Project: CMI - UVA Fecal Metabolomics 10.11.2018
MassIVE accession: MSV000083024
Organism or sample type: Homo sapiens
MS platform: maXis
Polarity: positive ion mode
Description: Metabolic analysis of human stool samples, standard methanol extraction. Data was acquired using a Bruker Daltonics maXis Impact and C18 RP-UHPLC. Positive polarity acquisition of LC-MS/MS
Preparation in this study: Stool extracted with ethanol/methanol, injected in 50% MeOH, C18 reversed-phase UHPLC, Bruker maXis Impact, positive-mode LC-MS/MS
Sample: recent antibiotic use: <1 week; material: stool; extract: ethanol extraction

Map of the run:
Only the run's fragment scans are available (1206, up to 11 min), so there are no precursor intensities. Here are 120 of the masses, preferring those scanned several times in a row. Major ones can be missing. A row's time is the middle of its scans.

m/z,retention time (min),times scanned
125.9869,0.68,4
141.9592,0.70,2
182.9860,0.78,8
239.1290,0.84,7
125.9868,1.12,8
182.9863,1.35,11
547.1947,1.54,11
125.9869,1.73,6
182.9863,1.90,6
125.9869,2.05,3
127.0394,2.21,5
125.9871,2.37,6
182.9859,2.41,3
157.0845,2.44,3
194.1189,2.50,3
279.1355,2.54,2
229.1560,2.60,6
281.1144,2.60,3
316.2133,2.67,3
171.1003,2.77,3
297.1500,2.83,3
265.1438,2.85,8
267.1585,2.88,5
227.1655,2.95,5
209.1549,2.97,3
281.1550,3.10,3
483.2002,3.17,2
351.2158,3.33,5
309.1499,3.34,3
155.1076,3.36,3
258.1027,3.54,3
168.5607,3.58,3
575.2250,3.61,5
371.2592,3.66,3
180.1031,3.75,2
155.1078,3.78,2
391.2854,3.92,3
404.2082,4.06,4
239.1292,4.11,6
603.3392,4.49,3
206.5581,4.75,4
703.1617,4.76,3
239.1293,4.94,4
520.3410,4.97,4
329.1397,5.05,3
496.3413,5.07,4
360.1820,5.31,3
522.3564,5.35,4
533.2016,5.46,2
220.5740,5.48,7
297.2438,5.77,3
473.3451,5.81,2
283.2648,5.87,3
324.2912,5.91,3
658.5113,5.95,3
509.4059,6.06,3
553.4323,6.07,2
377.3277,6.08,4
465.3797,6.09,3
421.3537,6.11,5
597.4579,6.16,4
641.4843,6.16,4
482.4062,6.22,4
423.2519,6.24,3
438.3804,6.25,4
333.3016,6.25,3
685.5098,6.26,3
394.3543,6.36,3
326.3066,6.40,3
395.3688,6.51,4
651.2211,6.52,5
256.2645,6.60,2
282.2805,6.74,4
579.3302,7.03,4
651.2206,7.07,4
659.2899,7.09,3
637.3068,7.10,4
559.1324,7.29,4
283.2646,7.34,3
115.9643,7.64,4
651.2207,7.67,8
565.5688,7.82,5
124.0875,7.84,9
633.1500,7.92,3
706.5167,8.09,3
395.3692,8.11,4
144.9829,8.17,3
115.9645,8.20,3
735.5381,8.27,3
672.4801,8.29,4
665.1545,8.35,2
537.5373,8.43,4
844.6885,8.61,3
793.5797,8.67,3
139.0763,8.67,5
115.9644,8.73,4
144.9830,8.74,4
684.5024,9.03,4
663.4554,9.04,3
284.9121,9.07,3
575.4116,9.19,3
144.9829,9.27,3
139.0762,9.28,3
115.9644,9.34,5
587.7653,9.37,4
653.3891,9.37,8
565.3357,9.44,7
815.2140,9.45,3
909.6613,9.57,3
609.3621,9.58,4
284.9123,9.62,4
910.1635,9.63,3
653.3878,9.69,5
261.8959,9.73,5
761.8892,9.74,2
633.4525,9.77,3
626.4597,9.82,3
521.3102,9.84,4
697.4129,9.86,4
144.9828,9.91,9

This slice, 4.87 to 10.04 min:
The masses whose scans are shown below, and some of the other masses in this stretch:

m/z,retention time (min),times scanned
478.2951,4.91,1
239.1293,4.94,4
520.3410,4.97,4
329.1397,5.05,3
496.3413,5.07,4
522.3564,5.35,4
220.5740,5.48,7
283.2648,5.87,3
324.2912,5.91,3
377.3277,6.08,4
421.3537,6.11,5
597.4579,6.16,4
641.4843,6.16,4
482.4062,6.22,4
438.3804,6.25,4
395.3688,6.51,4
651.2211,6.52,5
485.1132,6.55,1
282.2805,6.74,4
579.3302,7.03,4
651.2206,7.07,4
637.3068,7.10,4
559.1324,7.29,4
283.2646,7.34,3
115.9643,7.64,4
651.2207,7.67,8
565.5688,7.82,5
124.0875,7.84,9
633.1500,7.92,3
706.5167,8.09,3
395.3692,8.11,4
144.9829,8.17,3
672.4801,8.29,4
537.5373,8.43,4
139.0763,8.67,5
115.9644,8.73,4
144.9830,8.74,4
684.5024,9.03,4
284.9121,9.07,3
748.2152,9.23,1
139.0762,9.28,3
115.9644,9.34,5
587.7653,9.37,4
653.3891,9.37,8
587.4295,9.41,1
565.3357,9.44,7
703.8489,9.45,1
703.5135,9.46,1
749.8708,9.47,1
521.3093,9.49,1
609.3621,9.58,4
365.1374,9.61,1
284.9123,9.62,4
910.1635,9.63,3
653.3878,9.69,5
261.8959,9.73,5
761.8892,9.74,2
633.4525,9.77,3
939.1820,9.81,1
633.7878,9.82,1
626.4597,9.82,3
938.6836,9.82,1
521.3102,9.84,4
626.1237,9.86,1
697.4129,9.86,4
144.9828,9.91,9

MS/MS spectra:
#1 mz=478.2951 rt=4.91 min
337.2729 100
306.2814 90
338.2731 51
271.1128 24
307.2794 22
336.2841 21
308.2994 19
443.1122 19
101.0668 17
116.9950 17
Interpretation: Fragments are those of a lysophosphatidylethanolamine. Mass fits LPE 18:2, C23H44NO7P, as [M+H]+. The chain is known only by its carbons and double bonds.
Peaks: 306.2814 C20H36NO+ | 337.2729 C21H37O3+ | 338.2731 C20H36NO3+

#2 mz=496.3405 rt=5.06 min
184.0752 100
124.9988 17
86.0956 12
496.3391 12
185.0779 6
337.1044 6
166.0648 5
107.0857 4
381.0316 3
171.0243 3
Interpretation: Composition C24H51NO7P+; not identified further. Confidence 0.95. Likely class: Glycerophospholipids.
Peaks: 86.0956 C5H12N+ | 496.3391 precursor

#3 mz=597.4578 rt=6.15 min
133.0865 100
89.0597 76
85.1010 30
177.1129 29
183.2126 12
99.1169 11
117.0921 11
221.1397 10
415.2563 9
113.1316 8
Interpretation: Likely formula C31H64O10 ([M+H]+, ion C31H65O10+). Confidence 0.98. Likely class: Organooxygen compounds.
Peaks: 85.1010 C6H13+ | 89.0597 C4H9O2+ | 99.1169 C7H15+ | 117.0921 C6H13O2+ | 133.0865 C6H13O3+ | 177.1129 C8H17O4+ | 183.2126 C13H27+ | 221.1397 C10H21O5+ | 415.2563 C18H39O10+
Ranked candidates for C31H64O10 [M+H]+: CCCCCCCCCCCCCOCCOCCOCCOCCOCCOCCOCCOCCOCCO (26%) | CC(C)CCCCCCCCCCOCCOCCOCCOCCOCCOCCOCCOCCOCCO (4%) | CCCCCCCCCCC(C)COCCOCCOCCOCCOCCOCCOCCOCCOCCO (3%) | none of these (67%)

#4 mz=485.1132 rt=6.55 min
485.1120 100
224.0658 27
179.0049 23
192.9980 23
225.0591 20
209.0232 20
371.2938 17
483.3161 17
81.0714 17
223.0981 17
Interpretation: Composition C23H21F3N2NaO3S+; not identified further. This ion alone may not settle the call. Confidence 0.93.
Peaks: 81.0714 C6H9+ | 224.0658 C10H10F3NNa+ | 225.0591 C11H13O3S+ | 485.1120 precursor

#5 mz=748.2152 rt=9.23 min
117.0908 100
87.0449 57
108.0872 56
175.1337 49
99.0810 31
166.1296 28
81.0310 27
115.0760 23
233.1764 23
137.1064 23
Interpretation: By mass alone: 87.0449 C4H7O2+.

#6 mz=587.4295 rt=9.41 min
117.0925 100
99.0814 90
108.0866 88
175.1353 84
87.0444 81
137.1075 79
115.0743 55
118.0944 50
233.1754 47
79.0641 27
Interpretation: By mass alone: 137.1075 C8H13N2+, 117.0925 C6H13O2+, 87.0444 C4H7O2+.

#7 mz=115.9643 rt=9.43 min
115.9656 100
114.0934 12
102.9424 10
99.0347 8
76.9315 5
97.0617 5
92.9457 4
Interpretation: Reads as inorganic or metal-containing ion. This scan alone may not settle the call. Confidence 0.67.

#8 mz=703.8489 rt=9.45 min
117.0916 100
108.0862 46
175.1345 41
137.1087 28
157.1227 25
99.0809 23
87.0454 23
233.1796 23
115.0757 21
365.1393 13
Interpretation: By mass alone: 137.1087 C8H13N2+, 87.0454 C4H7O2+.

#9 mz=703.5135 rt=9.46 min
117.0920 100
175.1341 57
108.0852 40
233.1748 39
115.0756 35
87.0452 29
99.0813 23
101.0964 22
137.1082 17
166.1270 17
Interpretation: By mass alone: 137.1082 C8H13N2+, 87.0452 C4H7O2+.

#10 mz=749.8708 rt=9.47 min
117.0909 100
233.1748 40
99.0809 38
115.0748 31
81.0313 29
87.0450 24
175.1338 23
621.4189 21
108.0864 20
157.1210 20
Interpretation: By mass alone: 87.0450 C4H7O2+.

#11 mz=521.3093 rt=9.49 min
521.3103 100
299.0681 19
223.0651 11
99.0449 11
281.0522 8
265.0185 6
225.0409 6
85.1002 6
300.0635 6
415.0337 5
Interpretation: Reads as siloxane background ion. This scan alone may not settle the call. Confidence 0.92.

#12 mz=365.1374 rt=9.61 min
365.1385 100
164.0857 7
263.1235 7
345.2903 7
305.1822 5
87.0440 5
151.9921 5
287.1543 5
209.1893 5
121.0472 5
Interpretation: Tentative composition C20H22NaO5+. This scan alone may not settle the call.

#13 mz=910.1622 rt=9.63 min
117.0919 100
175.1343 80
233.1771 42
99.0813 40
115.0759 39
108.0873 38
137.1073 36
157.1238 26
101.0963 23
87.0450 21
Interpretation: By mass alone: 157.1238 C9H17O2+, 87.0450 C4H7O2+.

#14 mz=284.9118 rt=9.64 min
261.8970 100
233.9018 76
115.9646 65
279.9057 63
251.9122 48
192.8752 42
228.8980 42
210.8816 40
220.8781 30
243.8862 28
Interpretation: Reads as inorganic or metal-containing ion. This scan alone may not settle the call. Confidence 0.77.

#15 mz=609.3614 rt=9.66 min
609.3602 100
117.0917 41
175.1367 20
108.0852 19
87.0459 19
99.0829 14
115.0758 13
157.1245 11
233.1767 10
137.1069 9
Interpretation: No annotation.

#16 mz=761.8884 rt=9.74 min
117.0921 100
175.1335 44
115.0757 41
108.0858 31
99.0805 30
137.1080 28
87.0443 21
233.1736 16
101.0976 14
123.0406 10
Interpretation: By mass alone: 137.1080 C8H13N2+, 117.0921 C6H13O2+, 101.0976 C6H13O+, 87.0443 C4H7O2+.

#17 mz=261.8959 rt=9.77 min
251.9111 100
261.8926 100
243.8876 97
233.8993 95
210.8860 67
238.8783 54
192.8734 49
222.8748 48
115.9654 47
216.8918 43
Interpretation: Tentative composition C4H2BrNNaO6+. This scan alone may not settle the call. Much of the strong signal is not assigned to this ion.

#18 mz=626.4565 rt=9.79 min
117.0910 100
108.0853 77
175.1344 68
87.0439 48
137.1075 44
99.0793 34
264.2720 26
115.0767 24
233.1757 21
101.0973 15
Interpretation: By mass alone: 137.1075 C8H13N2+, 115.0767 C6H11O2+, 101.0973 C6H13O+, 87.0439 C4H7O2+.

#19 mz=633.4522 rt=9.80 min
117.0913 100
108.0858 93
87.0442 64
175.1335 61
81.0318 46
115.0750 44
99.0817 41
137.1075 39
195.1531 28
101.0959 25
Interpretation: By mass alone: 137.1075 C8H13N2+, 99.0817 C6H11O+, 87.0442 C4H7O2+.

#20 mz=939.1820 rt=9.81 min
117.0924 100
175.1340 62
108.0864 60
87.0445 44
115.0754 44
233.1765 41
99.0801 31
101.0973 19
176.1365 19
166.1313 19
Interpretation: By mass alone: 117.0924 C6H13O2+, 101.0973 C6H13O+, 87.0445 C4H7O2+.

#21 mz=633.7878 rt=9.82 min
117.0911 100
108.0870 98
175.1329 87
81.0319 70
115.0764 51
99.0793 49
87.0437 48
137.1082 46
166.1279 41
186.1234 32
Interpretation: By mass alone: 137.1082 C8H13N2+, 87.0437 C4H7O2+.

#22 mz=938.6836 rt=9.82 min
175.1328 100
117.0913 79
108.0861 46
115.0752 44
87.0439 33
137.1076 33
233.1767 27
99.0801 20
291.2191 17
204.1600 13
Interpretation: By mass alone: 137.1076 C8H13N2+, 87.0439 C4H7O2+.

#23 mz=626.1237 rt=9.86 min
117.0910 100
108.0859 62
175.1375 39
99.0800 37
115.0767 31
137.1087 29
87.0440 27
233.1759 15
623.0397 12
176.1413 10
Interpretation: By mass alone: 137.1087 C8H13N2+, 115.0767 C6H11O2+, 87.0440 C4H7O2+.

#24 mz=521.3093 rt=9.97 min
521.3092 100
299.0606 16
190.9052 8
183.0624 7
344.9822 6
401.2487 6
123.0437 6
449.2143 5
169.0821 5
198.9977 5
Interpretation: Unknown.

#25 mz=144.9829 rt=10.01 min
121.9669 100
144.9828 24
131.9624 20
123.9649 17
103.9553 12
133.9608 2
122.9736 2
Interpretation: Tentative composition C5H2N2NaS+. This spectrum alone may not be enough to confirm it. Much of the strong signal is not assigned to this ion.

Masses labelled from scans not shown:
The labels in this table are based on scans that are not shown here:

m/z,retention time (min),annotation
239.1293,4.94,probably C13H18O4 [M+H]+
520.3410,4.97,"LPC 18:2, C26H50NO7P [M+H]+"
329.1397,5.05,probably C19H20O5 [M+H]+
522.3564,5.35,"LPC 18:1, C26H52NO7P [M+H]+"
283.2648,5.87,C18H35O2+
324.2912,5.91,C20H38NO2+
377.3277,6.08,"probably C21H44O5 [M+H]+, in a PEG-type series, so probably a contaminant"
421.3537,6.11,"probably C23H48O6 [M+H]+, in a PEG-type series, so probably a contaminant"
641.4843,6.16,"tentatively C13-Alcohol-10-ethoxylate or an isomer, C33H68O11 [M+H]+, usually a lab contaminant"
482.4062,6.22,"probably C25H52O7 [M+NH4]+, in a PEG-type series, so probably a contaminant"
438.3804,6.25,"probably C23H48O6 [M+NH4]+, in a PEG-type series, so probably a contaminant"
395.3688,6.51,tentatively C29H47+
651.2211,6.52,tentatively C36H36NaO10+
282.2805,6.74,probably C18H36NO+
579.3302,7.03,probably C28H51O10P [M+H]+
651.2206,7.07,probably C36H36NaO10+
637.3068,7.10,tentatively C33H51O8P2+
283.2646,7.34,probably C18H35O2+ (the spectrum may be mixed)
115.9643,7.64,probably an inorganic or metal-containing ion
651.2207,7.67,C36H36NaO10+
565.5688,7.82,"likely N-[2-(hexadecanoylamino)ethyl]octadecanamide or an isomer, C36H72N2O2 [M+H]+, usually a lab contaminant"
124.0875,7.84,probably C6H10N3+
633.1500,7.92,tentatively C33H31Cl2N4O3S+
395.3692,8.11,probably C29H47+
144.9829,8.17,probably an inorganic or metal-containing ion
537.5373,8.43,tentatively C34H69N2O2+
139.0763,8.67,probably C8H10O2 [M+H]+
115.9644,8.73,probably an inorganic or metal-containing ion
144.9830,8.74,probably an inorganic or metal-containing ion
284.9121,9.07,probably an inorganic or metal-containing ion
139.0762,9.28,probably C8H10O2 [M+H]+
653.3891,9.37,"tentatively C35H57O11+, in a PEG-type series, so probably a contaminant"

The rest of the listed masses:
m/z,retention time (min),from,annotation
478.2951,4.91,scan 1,"LPE 18:2, C23H44NO7P [M+H]+"
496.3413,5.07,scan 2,C24H51NO7P+
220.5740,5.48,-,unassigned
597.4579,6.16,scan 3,"probably C31H64O10 [M+H]+, in a PEG-type series, so probably a contaminant"
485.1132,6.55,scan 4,probably C23H21F3N2NaO3S+
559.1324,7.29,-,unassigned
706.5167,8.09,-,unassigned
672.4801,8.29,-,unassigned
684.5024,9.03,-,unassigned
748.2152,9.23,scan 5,unassigned
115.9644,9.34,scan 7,probably an inorganic or metal-containing ion
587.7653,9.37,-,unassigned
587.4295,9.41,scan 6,unassigned
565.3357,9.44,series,"probably a PEG-type polymer or detergent, in a series 44.026 Da apart in neutral mass"
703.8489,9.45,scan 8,unassigned
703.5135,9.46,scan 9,unassigned
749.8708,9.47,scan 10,unassigned
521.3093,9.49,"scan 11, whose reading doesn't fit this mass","probably a PEG-type polymer or detergent, in a series 44.026 Da apart in neutral mass"
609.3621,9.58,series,"probably a PEG-type polymer or detergent, in a series 44.026 Da apart in neutral mass"
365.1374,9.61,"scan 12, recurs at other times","tentatively C20H22NaO5+ (perhaps background, or a peak's tail)"
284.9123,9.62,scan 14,probably an inorganic or metal-containing ion
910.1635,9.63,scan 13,unassigned
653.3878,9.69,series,"probably a PEG-type polymer or detergent, in a series 44.026 Da apart in neutral mass"
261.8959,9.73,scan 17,tentatively C4H2BrNNaO6+ (the spectrum may be mixed)
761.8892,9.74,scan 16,unassigned
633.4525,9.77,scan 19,unassigned
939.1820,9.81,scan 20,unassigned
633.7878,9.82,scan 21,unassigned
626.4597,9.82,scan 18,unassigned
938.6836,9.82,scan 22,unassigned
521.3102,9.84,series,"probably a PEG-type polymer or detergent, in a series 44.026 Da apart in neutral mass"
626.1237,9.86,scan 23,unassigned
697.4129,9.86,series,"probably a PEG-type polymer or detergent, in a series 44.026 Da apart in neutral mass"
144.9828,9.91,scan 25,tentatively C5H2N2NaS+ (the spectrum may be mixed)